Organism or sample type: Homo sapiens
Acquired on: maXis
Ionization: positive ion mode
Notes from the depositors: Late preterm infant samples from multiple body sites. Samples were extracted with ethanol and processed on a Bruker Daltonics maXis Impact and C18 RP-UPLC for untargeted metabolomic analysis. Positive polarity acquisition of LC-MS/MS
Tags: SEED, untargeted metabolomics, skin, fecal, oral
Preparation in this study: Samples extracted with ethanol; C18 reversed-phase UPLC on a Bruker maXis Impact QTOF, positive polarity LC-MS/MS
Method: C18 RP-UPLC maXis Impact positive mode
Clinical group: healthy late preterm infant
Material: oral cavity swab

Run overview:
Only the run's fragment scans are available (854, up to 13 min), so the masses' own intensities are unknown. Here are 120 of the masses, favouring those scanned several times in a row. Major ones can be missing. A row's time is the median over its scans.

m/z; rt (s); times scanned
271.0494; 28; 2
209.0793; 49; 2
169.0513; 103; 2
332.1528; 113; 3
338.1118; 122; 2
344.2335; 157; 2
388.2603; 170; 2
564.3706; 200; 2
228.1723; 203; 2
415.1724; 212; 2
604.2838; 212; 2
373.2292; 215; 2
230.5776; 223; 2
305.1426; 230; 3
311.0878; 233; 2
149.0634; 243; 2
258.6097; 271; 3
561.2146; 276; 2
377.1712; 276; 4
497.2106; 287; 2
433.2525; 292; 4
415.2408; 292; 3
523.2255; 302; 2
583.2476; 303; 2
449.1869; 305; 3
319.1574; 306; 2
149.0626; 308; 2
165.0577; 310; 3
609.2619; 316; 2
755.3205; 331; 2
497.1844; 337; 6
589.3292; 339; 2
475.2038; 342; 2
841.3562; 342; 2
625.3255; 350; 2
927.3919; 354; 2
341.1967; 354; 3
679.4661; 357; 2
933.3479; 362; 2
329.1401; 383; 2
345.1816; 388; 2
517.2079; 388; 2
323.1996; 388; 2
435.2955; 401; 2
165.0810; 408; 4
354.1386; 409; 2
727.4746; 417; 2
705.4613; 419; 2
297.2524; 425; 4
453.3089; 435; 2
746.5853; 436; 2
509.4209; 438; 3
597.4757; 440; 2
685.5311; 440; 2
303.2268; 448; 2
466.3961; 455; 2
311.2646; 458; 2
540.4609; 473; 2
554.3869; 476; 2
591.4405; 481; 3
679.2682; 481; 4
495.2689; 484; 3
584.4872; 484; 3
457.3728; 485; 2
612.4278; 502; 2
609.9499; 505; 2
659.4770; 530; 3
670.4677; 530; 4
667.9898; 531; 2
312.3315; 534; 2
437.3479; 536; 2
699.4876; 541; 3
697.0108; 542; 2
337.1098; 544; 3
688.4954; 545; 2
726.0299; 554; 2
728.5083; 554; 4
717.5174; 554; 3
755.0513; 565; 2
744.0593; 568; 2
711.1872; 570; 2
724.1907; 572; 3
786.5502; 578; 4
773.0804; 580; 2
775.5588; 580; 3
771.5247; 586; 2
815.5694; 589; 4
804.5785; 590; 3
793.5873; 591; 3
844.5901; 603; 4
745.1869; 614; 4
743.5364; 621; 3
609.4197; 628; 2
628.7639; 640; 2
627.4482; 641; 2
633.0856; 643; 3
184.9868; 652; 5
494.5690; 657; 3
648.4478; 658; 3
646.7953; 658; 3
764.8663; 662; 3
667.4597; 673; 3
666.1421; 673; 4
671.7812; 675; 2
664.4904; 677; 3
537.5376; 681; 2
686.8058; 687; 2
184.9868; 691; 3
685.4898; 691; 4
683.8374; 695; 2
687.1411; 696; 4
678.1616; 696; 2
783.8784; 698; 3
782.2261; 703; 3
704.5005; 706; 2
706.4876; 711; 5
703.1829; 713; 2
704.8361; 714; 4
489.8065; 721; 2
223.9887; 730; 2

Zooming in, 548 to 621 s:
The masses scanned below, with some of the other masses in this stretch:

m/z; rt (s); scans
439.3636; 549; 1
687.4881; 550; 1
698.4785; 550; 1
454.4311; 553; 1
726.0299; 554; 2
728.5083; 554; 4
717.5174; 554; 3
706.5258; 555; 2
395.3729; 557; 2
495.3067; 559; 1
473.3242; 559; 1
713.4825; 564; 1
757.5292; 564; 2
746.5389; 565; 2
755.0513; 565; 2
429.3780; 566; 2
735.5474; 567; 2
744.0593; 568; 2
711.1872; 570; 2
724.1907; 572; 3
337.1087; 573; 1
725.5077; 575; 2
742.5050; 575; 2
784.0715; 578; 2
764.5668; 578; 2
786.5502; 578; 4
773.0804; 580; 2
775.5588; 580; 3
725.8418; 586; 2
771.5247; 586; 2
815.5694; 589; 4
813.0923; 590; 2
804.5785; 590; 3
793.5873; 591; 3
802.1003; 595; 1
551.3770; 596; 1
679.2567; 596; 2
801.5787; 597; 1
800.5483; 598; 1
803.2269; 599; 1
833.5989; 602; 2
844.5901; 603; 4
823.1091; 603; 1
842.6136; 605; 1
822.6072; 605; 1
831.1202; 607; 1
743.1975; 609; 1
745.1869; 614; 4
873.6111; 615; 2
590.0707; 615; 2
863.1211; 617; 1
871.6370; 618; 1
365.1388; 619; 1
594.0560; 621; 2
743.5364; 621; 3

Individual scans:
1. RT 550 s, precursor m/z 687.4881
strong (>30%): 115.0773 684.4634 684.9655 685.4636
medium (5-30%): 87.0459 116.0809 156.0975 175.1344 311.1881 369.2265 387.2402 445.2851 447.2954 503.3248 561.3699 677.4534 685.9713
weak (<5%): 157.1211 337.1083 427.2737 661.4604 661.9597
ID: Low-mass fragments fit 115.0773 C6H11O2+, 87.0459 C4H7O2+.

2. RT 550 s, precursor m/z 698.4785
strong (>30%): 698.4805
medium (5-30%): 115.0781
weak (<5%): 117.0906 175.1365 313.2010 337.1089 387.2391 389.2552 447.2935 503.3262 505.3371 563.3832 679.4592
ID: Tentative composition C38H69NO8P+. This scan alone may not settle the call.

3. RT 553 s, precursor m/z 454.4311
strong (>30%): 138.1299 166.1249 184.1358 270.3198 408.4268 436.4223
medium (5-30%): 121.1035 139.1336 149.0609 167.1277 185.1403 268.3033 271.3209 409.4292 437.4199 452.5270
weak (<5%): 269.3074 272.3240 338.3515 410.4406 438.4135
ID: Tentative composition C28H56NO3+. This scan alone may not settle the call. Some main peaks are unassigned, so the spectrum may be mixed.

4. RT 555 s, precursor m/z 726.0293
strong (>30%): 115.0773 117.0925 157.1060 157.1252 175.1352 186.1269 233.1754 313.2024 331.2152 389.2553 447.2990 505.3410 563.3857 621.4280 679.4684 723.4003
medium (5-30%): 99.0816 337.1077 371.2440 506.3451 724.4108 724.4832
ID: Low-mass fragments fit 115.0773 C6H11O2+.

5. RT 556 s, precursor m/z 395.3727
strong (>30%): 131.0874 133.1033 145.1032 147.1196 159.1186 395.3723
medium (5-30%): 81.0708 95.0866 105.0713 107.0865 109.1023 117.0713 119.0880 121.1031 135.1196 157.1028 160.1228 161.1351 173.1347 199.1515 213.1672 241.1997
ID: Tentative composition C29H47+. This scan alone may not settle the call. (p = 0.84).
Structure candidates, most likely first: Ikshusterol, CCC(CCC(C)C1CCC2C3C(O)C=C4CC(O)CCC4(C)C3CCC12C)C(C)C as [M+H-2H2O]+: 0.13 | Stigmast-4-ene-3,6-diol, CCC(CCC(C)C1CCC2C3CC(O)C4=CC(O)CCC4(C)C3CCC12C)C(C)C as [M+H-2H2O]+: 0.03 | CCC(CCC(C)C1CCC2C3C=CC4=CC=CCC4(C)C3CCC12C)C(C)C as [M+H]+: 0.03 | something else: 0.81
Peaks: 395.3723 = C29H47+ precursor | 173.1347 = C13H17+ | 159.1186 = C12H15+ | 157.1028 = C12H13+ | 145.1032 = C11H13+ | 133.1033 = C10H13+ | 131.0874 = C10H11+ | 121.1031 = C9H13+ | 117.0713 = C9H9+ | 109.1023 = C8H13+ | 107.0865 = C8H11+ | 105.0713 = C8H9+ | 95.0866 = C7H11+ | 81.0708 = C6H9+

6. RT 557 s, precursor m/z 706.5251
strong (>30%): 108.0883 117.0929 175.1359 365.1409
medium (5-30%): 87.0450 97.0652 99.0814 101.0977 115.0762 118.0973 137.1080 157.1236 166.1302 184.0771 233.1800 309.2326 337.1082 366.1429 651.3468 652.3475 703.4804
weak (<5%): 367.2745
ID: Low-mass fragments fit 117.0929 C6H13O2+, 87.0450 C4H7O2+.

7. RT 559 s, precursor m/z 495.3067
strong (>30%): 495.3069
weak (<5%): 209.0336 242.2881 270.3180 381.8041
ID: The ion is C29H45NaO3P+. This ion alone may not settle the call.

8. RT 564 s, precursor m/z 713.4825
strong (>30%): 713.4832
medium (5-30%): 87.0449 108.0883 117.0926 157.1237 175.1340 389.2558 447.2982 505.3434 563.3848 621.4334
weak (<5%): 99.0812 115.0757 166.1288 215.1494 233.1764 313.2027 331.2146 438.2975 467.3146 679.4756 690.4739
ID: Low-mass fragments fit 87.0449 C4H7O2+.

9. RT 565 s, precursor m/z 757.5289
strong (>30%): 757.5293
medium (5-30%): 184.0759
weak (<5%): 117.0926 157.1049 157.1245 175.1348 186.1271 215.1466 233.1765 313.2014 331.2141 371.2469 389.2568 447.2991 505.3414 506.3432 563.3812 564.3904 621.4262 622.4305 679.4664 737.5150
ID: Tentative composition C42H75N2NaO6P+. This ion alone may not settle the call. (p = 0.86).
Peaks: 757.5293 = C42H75N2NaO6P+ precursor | 184.0759 = C12H10NO+ | 157.1245 = C9H17O2+ | 117.0926 = C6H13O2+

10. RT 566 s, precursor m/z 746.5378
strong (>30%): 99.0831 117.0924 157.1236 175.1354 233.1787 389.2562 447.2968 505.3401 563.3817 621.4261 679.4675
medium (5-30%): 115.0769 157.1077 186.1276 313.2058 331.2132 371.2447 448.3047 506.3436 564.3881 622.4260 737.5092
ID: No confident match or formula.

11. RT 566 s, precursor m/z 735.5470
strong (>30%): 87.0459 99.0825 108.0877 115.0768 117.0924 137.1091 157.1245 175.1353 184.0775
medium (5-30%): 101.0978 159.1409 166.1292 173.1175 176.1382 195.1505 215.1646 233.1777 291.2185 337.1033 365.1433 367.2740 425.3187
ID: Tentative composition C42H76N2O6P+. This scan alone may not settle the call. (p = 0.85).
Peaks: 215.1646 = C12H23O3+ | 184.0775 = C12H10NO+ | 173.1175 = C9H17O3+ | 157.1245 = C9H17O2+ | 117.0924 = C6H13O2+ | 115.0768 = C6H11O2+ | 101.0978 = C6H13O+ | 99.0825 = C6H11O+ | 87.0459 = C4H7O2+

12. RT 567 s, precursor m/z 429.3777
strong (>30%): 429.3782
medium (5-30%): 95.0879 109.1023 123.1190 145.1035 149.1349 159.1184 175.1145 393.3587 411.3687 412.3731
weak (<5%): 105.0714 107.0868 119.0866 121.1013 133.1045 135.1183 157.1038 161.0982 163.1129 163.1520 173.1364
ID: The ion is C29H49O2+. This scan alone may not settle the call.

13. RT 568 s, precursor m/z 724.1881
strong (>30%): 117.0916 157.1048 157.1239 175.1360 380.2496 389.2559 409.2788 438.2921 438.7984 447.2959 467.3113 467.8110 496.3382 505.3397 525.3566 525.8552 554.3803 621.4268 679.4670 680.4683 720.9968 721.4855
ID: Unknown.

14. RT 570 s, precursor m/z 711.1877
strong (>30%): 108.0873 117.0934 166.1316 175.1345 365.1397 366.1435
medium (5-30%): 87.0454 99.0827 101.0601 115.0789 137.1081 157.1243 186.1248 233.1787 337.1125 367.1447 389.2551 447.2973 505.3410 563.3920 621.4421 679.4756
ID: Low-mass fragments fit 157.1243 C9H17O2+, 137.1081 C8H13N2+, 87.0454 C4H7O2+.

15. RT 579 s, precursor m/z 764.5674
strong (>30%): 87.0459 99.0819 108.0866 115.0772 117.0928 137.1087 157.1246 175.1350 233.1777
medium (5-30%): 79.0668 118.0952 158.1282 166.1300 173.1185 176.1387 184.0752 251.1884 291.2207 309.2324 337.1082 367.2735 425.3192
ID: Tentatively the lipid PC O-36:6 (C44H78NO7P, [M+H]+). This scan alone may not settle the call. (p = 0.56).
Peaks: 425.3192 = C25H46O3P+ | 175.1350 = C9H19O3+ | 173.1185 = C9H17O3+ | 117.0928 = C6H13O2+ | 115.0772 = C6H11O2+ | 99.0819 = C6H11O+ | 87.0459 = C4H7O2+

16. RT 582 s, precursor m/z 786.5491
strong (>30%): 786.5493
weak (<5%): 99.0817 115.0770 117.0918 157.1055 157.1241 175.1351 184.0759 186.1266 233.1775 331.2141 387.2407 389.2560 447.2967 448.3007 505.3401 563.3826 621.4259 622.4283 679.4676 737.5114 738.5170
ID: Elutes with scan 15, and together they fit one molecule, C44H78NO7P, as [M+H]+ there and [M+Na]+ here. That would make the ion C44H78NNaO7P+.
Peaks: 786.5493 = C44H78NNaO7P+ precursor | 738.5170 = C43H74NNaO5P+ | 175.1351 = C9H19O3+ | 157.1241 = C9H17O2+ | 117.0918 = C6H13O2+ | 115.0770 = C6H11O2+ | 99.0817 = C6H11O+

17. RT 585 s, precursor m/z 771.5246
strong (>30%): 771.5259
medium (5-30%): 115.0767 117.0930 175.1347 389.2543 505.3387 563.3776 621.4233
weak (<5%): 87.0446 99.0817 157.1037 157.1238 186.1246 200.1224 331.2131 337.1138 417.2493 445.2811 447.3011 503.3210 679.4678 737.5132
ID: Low-mass fragments fit 117.0930 C6H13O2+, 87.0446 C4H7O2+.

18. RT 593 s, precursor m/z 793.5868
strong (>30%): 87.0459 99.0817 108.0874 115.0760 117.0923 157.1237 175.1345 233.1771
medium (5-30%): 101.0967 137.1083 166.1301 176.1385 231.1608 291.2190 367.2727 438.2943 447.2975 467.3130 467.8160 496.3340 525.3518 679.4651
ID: Low-mass fragments fit 137.1083 C8H13N2+, 87.0459 C4H7O2+.

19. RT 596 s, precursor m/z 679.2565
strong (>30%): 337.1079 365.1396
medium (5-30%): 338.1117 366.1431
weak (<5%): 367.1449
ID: Ranked ion formulas (unconfirmed): C33H43O15+, score 0.22.

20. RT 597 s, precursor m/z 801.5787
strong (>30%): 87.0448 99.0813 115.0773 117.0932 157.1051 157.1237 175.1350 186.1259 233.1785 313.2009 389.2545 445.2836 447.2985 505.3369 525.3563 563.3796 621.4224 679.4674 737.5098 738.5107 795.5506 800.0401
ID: Low-mass fragments fit 115.0773 C6H11O2+, 87.0448 C4H7O2+.

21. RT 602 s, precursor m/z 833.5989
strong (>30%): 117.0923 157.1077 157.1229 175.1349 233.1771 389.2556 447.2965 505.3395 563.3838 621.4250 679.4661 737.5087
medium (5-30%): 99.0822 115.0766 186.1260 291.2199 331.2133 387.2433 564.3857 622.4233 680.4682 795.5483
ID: Low-mass fragments fit 99.0822 C6H11O+.

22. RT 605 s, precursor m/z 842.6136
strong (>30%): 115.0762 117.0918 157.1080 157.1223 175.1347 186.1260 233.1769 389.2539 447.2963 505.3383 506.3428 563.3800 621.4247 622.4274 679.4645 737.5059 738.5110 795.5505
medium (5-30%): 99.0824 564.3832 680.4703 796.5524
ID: Low-mass fragments fit 99.0824 C6H11O+.

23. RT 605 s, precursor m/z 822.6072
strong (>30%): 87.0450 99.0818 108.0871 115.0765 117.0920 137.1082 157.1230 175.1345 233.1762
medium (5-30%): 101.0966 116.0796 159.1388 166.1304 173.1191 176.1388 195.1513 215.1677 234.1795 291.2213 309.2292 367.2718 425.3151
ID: Low-mass fragments fit 137.1082 C8H13N2+, 87.0450 C4H7O2+.

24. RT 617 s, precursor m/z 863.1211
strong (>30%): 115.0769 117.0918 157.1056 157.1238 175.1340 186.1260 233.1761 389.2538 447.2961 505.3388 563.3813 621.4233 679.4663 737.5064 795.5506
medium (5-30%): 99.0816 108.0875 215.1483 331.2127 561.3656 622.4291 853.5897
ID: Not annotated.

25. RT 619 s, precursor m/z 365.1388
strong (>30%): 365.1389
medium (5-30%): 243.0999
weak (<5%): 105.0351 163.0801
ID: Tentative composition C20H22NaO5+. This scan alone may not settle the call. (p = 0.87).
Peaks: 365.1389 = C20H22NaO5+ precursor | 105.0351 = C7H5O+

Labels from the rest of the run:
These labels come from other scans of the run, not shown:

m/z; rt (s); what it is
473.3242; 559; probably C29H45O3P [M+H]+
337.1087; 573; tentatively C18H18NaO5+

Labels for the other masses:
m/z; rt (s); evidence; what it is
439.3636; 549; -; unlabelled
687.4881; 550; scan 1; unlabelled
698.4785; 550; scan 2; tentatively C38H69NO8P+
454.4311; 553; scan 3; tentatively C28H56NO3+ (the spectrum may be mixed)
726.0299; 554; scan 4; unlabelled
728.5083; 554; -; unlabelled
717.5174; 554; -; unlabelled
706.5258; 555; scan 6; unlabelled
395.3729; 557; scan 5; tentatively C29H47+
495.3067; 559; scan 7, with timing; probably [M+Na]+ of the molecule that gives 473.3242 (C29H45O3P)
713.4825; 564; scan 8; unlabelled
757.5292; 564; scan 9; tentatively C42H75N2NaO6P+
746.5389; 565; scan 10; unlabelled
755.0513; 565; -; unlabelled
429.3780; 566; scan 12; probably C29H49O2+
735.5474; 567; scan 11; tentatively C42H76N2O6P+
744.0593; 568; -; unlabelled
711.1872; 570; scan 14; unlabelled
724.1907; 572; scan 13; unlabelled
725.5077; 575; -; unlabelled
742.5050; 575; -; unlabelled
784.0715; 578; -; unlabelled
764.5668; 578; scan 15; tentatively PC O-36:6, C44H78NO7P [M+H]+
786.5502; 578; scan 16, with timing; probably [M+Na]+ of the molecule that gives 764.5668 (tentatively PC O-36:6)
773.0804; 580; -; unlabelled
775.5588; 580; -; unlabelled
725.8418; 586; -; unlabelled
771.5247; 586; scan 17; unlabelled
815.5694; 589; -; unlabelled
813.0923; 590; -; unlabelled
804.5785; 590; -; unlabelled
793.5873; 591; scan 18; unlabelled
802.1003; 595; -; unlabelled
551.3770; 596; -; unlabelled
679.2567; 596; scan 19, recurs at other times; unlabelled (perhaps background, or a peak's tail)
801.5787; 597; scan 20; unlabelled
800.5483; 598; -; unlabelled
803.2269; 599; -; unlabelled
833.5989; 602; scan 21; unlabelled
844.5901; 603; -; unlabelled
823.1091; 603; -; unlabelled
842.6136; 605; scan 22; unlabelled
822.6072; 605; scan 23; unlabelled
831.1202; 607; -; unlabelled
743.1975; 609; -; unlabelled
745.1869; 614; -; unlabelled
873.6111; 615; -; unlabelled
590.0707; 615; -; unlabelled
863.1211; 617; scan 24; unlabelled
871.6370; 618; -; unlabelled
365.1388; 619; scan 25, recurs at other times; tentatively C20H22NaO5+ (perhaps background, or a peak's tail)
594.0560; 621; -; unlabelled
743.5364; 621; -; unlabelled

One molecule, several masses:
- At 559 s, 2 masses probably come from one molecule, C29H45O3P: 473.3242 [M+H]+ and 495.3067 [M+Na]+.
- At 578 s, 2 masses probably come from one molecule, tentatively PC O-36:6 (C44H78NO7P): 764.5668 [M+H]+ and 786.5502 [M+Na]+.